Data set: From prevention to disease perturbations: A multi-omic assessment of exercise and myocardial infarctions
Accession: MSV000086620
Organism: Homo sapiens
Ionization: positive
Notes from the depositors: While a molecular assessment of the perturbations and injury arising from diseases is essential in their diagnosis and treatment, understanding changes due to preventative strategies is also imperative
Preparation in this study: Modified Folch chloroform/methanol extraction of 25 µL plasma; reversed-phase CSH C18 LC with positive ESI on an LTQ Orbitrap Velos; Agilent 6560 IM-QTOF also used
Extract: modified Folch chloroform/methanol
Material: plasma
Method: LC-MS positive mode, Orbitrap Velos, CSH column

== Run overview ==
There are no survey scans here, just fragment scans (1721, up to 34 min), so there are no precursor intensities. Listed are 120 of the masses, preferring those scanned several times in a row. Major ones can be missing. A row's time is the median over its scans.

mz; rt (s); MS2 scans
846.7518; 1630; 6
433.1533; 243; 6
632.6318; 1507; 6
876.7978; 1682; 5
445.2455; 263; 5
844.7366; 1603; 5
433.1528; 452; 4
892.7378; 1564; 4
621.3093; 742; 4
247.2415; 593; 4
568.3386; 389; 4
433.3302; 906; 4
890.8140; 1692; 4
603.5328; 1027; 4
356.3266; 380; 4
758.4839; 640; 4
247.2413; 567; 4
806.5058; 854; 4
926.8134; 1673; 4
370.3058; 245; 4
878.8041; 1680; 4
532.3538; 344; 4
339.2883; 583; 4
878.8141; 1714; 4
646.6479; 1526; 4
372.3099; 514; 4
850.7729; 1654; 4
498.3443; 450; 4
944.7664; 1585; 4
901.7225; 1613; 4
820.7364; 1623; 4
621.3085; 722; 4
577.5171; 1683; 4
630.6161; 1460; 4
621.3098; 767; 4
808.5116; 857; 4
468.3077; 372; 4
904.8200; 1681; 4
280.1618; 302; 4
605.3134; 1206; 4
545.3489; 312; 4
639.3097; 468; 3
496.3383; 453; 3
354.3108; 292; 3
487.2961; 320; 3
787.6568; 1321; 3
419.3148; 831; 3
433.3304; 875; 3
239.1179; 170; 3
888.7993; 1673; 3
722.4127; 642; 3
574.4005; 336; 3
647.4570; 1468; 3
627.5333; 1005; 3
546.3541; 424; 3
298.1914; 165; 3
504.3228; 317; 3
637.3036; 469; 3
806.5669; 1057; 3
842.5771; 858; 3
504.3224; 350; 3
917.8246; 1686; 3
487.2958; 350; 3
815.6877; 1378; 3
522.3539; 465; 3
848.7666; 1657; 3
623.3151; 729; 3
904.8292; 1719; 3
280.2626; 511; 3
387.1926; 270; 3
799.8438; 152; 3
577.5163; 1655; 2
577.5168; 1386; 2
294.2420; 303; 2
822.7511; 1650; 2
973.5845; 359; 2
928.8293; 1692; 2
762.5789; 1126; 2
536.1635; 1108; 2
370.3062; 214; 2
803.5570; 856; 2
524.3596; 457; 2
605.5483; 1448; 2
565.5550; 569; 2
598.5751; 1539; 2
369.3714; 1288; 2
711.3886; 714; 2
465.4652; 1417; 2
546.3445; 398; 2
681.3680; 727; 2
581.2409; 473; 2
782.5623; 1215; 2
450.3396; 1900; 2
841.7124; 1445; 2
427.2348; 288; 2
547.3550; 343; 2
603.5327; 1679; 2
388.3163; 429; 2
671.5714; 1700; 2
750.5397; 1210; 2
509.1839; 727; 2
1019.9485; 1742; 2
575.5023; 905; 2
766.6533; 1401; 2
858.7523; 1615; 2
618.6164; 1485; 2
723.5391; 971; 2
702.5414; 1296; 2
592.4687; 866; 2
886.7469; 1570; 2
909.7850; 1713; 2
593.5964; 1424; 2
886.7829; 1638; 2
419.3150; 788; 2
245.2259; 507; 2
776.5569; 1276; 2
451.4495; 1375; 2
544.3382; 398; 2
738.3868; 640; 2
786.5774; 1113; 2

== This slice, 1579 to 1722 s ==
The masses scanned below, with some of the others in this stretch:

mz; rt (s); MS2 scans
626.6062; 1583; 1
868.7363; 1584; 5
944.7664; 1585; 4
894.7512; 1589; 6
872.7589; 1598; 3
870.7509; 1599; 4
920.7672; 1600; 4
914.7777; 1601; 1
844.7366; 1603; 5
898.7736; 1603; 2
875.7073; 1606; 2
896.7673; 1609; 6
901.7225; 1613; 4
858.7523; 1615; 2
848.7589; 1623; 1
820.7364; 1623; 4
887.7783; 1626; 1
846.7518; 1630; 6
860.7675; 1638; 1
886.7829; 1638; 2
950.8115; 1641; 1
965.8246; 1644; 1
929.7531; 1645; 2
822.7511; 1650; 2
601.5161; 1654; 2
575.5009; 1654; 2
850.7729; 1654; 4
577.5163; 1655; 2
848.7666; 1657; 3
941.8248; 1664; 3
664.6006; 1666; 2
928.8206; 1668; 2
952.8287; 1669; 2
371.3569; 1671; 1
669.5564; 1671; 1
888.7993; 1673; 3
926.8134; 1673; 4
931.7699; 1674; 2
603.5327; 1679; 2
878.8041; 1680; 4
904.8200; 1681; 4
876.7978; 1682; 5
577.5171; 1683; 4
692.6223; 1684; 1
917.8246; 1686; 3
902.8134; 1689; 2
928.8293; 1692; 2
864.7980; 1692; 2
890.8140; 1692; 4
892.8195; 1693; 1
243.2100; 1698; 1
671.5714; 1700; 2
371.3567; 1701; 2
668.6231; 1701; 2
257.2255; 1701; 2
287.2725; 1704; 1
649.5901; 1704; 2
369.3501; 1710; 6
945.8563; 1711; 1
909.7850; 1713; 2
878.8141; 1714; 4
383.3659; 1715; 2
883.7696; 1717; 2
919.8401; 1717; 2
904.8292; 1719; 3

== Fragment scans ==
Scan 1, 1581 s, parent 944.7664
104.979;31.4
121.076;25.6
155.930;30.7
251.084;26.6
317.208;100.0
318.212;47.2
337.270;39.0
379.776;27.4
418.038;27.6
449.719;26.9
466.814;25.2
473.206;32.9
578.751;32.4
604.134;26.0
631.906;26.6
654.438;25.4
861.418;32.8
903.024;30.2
Best ion formula, uncertain: C61H102NO6+.

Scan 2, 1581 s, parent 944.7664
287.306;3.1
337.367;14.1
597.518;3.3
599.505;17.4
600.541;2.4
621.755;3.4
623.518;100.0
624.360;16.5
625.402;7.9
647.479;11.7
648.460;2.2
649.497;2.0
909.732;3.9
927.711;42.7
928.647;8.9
C61H102NO6+; most likely C61H98O6 as [M+NH4]+. No structure assigned.
Fragment ions: m/z 599.505 C39H67O4+; m/z 623.518 C45H67O+

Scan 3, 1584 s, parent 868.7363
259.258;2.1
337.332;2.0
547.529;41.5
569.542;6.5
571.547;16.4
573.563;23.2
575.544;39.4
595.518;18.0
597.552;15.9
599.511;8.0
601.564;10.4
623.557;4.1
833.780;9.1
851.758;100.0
Best ion formula, uncertain: C55H98NO6+.

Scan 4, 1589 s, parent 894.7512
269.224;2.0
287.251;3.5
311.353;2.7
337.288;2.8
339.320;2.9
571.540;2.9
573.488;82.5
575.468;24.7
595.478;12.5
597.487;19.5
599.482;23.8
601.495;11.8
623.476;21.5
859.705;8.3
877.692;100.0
Best ion formula, uncertain: C57H100NO6+. Some main peaks are unassigned, so the spectrum may be mixed.

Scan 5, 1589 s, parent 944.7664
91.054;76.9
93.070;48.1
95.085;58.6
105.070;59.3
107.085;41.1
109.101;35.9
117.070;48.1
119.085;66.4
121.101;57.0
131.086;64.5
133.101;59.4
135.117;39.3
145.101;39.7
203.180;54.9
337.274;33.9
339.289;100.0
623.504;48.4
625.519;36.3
C61H102NO6+; most likely C61H98O6 as [M+NH4]+. No structure assigned. Class: Glycerolipids.
Fragment ions: m/z 91.054 C7H7+; m/z 93.070 C7H9+; m/z 95.085 C7H11+; m/z 105.070 C8H9+; m/z 107.085 C8H11+; m/z 109.101 C8H13+; m/z 117.070 C9H9+; m/z 119.085 C9H11+; m/z 121.101 C9H13+; m/z 131.086 C10H11+; m/z 133.101 C10H13+; m/z 135.117 C10H15+; m/z 145.101 C11H13+; m/z 203.180 C15H23+; m/z 337.274 C21H37O3+; m/z 339.289 C21H39O3+; m/z 623.504 C41H67O4+; m/z 625.519 C41H69O4+

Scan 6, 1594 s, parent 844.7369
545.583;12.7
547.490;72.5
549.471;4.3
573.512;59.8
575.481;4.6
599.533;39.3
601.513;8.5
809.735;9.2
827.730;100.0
Best ion formula, uncertain: C53H98NO6+.

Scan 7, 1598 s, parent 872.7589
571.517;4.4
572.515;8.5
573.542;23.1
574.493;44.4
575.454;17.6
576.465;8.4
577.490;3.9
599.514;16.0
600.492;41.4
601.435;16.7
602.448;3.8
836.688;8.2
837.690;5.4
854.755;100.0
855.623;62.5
Best ion formula, uncertain: C55H100NO6+. What was isolated is the M+2 isotope of that ion.

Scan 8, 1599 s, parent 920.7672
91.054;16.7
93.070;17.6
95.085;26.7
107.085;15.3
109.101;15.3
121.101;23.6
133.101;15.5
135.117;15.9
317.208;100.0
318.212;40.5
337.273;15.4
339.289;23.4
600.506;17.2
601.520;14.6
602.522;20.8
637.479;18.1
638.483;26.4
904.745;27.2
Composition C59H102NO6+; not identified further. Class: Glycerolipids.
Fragment ions: m/z 91.054 C7H7+; m/z 93.070 C7H9+; m/z 95.085 C7H11+; m/z 107.085 C8H11+; m/z 109.101 C8H13+; m/z 121.101 C9H13+; m/z 133.101 C10H13+; m/z 135.117 C10H15+; m/z 337.273 C21H37O3+; m/z 339.289 C21H39O3+; m/z 601.520 C39H69O4+; m/z 637.479 C41H65O5+

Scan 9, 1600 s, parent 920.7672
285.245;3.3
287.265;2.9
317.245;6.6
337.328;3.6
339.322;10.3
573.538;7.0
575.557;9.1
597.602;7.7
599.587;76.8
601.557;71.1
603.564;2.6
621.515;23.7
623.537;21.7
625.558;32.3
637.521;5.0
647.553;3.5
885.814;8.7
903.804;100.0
Best ion formula, uncertain: C59H102NO6+. Class: Glycerolipids.
Fragment ions: m/z 573.538 C42H69+; m/z 575.557 C42H71+; m/z 601.557 C40H73O3+; m/z 623.537 C42H71O3+; m/z 637.521 C42H69O4+

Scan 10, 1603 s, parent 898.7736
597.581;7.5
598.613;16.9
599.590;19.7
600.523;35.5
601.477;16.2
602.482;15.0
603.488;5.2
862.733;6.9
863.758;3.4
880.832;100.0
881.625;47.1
Best ion formula, uncertain: C57H102NO6+. What was isolated is the M+2 isotope of that ion.

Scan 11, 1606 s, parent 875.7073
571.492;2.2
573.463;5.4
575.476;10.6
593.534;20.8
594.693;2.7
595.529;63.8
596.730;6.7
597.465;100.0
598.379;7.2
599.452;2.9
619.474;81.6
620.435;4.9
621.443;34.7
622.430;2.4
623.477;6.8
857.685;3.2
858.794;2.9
Composition C55H96NaO6+; not identified further. This scan alone may not settle the call.

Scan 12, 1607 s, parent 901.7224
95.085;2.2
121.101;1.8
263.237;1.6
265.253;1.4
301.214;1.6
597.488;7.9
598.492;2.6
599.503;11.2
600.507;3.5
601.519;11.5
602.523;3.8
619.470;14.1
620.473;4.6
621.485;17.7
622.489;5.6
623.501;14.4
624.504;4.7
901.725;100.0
C57H98NaO6+; most likely C57H98O6 as [M+Na]+. No structure assigned.
Fragment ions: m/z 95.085 C7H11+; m/z 121.101 C9H13+; m/z 263.237 C18H31O+; m/z 265.253 C18H33O+; m/z 301.214 C18H30NaO2+; m/z 901.725 precursor

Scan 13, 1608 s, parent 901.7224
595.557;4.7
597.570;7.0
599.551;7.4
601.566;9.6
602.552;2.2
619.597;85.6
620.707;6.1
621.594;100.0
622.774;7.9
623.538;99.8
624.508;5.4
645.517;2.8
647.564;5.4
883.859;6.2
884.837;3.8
Best ion formula, uncertain: C57H98NaO6+.
Fragment ions: m/z 619.597 C39H80NaO3+; m/z 647.564 C41H75O5+

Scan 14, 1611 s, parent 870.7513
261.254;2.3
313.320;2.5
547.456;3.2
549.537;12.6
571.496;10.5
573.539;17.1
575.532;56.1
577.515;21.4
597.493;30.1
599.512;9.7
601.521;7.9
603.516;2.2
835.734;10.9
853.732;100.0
Composition C55H100NO6+; not identified further.

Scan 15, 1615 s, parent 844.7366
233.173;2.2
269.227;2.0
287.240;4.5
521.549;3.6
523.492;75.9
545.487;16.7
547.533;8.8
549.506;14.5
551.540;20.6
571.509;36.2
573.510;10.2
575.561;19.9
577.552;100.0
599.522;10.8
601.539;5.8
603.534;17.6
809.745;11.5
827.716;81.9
C53H98NO6+; most likely C53H94O6 as [M+NH4]+. No structure assigned. This scan alone may not settle the call.
Fragment ions: m/z 551.540 C36H71O3+; m/z 571.509 C38H67O3+; m/z 573.510 C34H69O6+; m/z 577.552 C38H73O3+; m/z 599.522 C36H71O6+; m/z 601.539 C36H73O6+; m/z 603.534 C39H71O4+; m/z 827.716 C53H95O6+ (NH3 lost)

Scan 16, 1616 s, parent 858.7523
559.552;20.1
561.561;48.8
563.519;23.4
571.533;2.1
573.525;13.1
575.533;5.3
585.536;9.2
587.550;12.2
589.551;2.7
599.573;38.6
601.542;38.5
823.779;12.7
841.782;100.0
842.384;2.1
Composition C54H100NO6+; not identified further. This scan alone may not settle the call.

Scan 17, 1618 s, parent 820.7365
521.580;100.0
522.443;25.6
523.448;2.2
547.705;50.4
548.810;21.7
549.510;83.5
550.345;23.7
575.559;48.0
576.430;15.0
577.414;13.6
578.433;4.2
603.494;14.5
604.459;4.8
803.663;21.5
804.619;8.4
Composition C51H98NO6+; not identified further. This scan alone may not settle the call. Some main peaks are unassigned, so the spectrum may be mixed.

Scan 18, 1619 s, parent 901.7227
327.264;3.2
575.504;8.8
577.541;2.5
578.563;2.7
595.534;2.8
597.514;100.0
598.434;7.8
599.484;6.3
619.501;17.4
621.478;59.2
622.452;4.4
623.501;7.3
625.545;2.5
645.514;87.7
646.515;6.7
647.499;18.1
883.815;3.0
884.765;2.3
Composition C57H98NaO6+; not identified further. This scan alone may not settle the call.

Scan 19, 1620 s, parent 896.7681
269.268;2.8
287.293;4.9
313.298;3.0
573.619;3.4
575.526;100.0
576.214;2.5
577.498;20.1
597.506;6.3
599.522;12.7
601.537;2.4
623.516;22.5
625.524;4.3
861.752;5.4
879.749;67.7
This mass peaks at the same time as that of scan 12, and the two masses fit one molecule, C57H98O6, as [M+Na]+ there and [M+NH4]+ here. The ion is then C57H102NO6+.
Fragment ions: m/z 287.293 C18H39O2+; m/z 575.526 C34H71O6+; m/z 577.498 C40H65O2+; m/z 597.506 C36H69O6+; m/z 599.522 C36H71O6+

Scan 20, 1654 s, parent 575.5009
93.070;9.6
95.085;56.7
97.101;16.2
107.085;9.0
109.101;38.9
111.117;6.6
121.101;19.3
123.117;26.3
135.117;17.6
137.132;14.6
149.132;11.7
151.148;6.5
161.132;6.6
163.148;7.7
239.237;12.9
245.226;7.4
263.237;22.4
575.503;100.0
C37H67O4+; most likely C37H68O5 as [M+H-H2O]+. No structure assigned.
Fragment ions: m/z 93.070 C7H9+; m/z 95.085 C7H11+; m/z 97.101 C7H13+; m/z 107.085 C8H11+; m/z 109.101 C8H13+; m/z 111.117 C8H15+; m/z 121.101 C9H13+; m/z 123.117 C9H15+; m/z 135.117 C10H15+; m/z 137.132 C10H17+; m/z 149.132 C11H17+; m/z 151.148 C11H19+; m/z 161.132 C12H17+; m/z 163.148 C12H19+; m/z 239.237 C16H31O+; m/z 245.226 C18H29+; m/z 263.237 C18H31O+; m/z 575.503 precursor

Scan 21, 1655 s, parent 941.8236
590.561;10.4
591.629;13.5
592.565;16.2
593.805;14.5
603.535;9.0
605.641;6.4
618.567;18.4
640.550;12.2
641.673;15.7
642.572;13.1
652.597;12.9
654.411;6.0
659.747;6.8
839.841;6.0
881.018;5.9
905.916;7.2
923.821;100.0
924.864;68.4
Composition C59H109N2O6+; not identified further. This ion alone may not settle the call.
Fragment ions: m/z 592.565 C38H74NO3+; m/z 603.535 C39H71O4+; m/z 618.567 C36H76NO6+; m/z 640.550 C38H74NO6+; m/z 641.673 C44H85N2+; m/z 923.821 C59H107N2O5+ (H2O lost)

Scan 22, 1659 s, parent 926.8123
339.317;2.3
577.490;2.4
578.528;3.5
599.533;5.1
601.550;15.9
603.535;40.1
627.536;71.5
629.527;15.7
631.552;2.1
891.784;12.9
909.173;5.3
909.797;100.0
triacylglycerol; TG 56:5; C59H104O6; [M+NH4]+.
Fragment ions: m/z 603.535 C39H71O4+; m/z 627.536 C41H71O4+; m/z 891.784 C59H103O5+ (H2O + NH3 lost)

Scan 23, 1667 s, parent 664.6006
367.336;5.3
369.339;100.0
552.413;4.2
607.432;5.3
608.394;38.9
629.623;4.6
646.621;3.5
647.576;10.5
Composition C45H78NO2+; not identified further. Class: Steroids and steroid derivatives. This ion alone may not settle the call.
Fragment ions: m/z 367.336 C27H43+; m/z 369.339 C26H43N+•; m/z 647.576 C45H75O2+ (NH3 lost)

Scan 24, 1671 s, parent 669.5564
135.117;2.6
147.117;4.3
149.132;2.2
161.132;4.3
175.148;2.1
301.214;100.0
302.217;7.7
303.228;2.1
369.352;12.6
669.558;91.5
A weak lead: CE 18:3, C45H74O2, [M+Na]+.
Fragment ions: m/z 147.117 C11H15+; m/z 161.132 C12H17+; m/z 301.214 C18H30NaO2+; m/z 369.352 C27H45+; m/z 669.558 precursor

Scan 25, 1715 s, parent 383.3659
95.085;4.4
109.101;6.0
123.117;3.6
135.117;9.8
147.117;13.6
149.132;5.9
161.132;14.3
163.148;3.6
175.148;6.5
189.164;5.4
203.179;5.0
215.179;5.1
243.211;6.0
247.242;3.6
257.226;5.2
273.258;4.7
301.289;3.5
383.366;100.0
Composition C28H47+; not identified further. Class: Steroids and steroid derivatives.
Fragment ions: m/z 95.085 C7H11+; m/z 109.101 C8H13+; m/z 123.117 C9H15+; m/z 135.117 C10H15+; m/z 147.117 C11H15+; m/z 149.132 C11H17+; m/z 161.132 C12H17+; m/z 163.148 C12H19+; m/z 175.148 C13H19+; m/z 189.164 C14H21+; m/z 203.179 C15H23+; m/z 215.179 C16H23+; m/z 243.211 C18H27+; m/z 247.242 C18H31+; m/z 257.226 C19H29+; m/z 273.258 C20H33+; m/z 301.289 C22H37+ (C6H10 lost); m/z 383.366 precursor

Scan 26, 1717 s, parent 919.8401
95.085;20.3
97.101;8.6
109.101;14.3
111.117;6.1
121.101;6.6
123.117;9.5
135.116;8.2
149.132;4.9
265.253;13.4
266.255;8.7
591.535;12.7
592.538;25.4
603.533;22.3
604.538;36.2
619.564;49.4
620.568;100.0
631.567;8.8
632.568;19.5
Composition C57H111N2O6+; not identified further. This ion alone may not settle the call.
Fragment ions: m/z 95.085 C7H11+; m/z 97.101 C7H13+; m/z 109.101 C8H13+; m/z 111.117 C8H15+; m/z 121.101 C9H13+; m/z 123.117 C9H15+; m/z 135.116 C10H15+; m/z 149.132 C11H17+; m/z 265.253 C18H33O+; m/z 591.535 C38H71O4+; m/z 631.567 C41H75O4+

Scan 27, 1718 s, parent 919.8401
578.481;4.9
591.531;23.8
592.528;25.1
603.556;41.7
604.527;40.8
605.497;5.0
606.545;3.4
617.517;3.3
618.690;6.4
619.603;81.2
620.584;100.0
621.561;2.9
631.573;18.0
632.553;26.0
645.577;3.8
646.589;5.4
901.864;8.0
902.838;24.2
Composition C57H111N2O6+; not identified further. This ion alone may not settle the call.
Fragment ions: m/z 591.531 C33H71N2O6+; m/z 592.528 C37H70NO4+; m/z 603.556 C36H75O6+; m/z 604.527 C38H70NO4+; m/z 618.690 C43H88N+; m/z 619.603 C41H79O3+; m/z 902.838 C57H110N2O5+•

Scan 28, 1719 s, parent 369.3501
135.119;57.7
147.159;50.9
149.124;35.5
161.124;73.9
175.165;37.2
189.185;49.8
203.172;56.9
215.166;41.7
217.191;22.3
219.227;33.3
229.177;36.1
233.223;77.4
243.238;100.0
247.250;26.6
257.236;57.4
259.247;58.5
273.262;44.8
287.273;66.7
Best ion formula, uncertain: C27H45+. This scan alone may not settle the call. Some main peaks are unassigned, so the spectrum may be mixed.

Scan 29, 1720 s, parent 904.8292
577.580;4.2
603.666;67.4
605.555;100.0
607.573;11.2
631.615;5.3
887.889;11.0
Best ion formula, uncertain: C57H110NO6+. This scan alone may not settle the call.

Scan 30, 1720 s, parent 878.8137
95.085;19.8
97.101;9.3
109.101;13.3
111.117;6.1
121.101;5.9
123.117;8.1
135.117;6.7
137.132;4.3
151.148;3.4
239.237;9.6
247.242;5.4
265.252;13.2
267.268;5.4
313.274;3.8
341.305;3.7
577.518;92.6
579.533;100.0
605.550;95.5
[M+NH4]+ of TG 52:1, C55H104O6 (rule-based lipid annotation). Only the total of carbons and double bonds is known.
Fragment ions: m/z 95.085 C7H11+; m/z 97.101 C7H13+; m/z 109.101 C8H13+; m/z 111.117 C8H15+; m/z 121.101 C9H13+; m/z 123.117 C9H15+; m/z 135.117 C10H15+; m/z 137.132 C10H17+; m/z 239.237 C16H31O+; m/z 247.242 C18H31+; m/z 265.252 C18H33O+; m/z 267.268 C18H35O+; m/z 577.518 C37H69O4+; m/z 579.533 C37H71O4+; m/z 605.550 C39H73O4+

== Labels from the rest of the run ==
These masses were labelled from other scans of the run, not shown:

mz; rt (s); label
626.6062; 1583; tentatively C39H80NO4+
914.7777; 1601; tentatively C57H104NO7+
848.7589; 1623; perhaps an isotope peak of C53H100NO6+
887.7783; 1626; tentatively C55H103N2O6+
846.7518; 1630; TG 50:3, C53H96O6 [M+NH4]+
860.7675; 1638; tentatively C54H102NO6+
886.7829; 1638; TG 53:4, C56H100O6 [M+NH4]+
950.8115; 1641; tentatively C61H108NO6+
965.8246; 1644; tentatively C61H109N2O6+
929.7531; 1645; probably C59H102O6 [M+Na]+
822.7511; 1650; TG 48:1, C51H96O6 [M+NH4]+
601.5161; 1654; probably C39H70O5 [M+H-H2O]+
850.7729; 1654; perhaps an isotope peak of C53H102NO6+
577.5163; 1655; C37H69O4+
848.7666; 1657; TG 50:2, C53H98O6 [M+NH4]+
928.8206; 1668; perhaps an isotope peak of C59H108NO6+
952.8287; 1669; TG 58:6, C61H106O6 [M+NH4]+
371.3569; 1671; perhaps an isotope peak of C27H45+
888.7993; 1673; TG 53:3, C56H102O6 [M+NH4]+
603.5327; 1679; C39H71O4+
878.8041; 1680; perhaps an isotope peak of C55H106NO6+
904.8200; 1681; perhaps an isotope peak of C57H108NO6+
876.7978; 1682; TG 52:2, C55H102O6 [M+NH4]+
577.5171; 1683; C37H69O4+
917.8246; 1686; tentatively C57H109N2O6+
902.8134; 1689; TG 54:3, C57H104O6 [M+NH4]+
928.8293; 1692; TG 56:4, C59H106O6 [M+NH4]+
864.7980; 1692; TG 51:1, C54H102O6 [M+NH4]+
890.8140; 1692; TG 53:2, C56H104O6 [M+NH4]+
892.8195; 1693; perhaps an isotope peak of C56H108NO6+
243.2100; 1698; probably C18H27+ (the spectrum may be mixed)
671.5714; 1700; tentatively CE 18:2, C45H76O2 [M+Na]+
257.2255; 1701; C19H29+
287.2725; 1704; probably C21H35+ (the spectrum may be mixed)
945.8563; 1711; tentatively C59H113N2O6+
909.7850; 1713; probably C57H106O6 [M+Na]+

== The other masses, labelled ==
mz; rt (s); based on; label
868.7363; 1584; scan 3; tentatively C55H98NO6+
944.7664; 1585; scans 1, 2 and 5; probably C61H98O6 [M+NH4]+
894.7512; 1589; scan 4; tentatively C57H100NO6+ (the spectrum may be mixed)
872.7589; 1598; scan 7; perhaps an isotope peak of C55H100NO6+
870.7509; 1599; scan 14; probably C55H100NO6+
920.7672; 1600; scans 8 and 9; C59H102NO6+
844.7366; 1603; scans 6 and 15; probably C53H94O6 [M+NH4]+
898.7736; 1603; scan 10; perhaps an isotope peak of C57H102NO6+
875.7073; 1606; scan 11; probably C55H96NaO6+
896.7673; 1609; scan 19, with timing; probably [M+NH4]+ of the molecule that gives 901.7225 (C57H98O6)
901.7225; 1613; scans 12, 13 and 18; probably C57H98O6 [M+Na]+
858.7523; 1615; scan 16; probably C54H100NO6+
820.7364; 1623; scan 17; probably C51H98NO6+ (the spectrum may be mixed)
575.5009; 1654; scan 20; probably C37H68O5 [M+H-H2O]+
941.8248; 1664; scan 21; probably C59H109N2O6+
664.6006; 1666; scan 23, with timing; probably [M+NH4]+ of the molecule that gives 669.5564 (tentatively CE 18:3)
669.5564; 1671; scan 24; tentatively CE 18:3, C45H74O2 [M+Na]+
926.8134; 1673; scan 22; TG 56:5, C59H104O6 [M+NH4]+
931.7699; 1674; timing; probably [M+Na]+ of the molecule that gives 926.8134 (TG 56:5)
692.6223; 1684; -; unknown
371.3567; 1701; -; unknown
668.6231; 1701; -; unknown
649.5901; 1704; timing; probably [M+H]+ of the molecule that gives 671.5714 (tentatively CE 18:2)
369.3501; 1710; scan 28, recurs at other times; tentatively C27H45+ (the spectrum may be mixed) (perhaps background, or a peak's tail)
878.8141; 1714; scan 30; TG 52:1, C55H104O6 [M+NH4]+
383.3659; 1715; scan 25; C28H47+
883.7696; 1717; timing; probably [M+Na]+ of the molecule that gives 878.8141 (TG 52:1)
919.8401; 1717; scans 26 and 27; probably C57H111N2O6+
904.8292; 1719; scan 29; tentatively C57H110NO6+

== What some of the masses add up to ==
- At 1613 s, 2 masses probably come from one molecule, C57H98O6: 901.7225 [M+Na]+ and 896.7673 [M+NH4]+.
- At 1671 s, 2 masses probably come from one molecule, tentatively CE 18:3 (C45H74O2): 669.5564 [M+Na]+ and 664.6006 [M+NH4]+.
- At 1673 s, 2 masses probably come from one molecule, TG 56:5 (C59H104O6): 926.8134 [M+NH4]+ and 931.7699 [M+Na]+.
- At 1700 s, 2 masses probably come from one molecule, tentatively CE 18:2 (C45H76O2): 671.5714 [M+Na]+ and 649.5901 [M+H]+.
- At 1714 s, 2 masses probably come from one molecule, TG 52:1 (C55H104O6): 878.8141 [M+NH4]+ and 883.7696 [M+Na]+.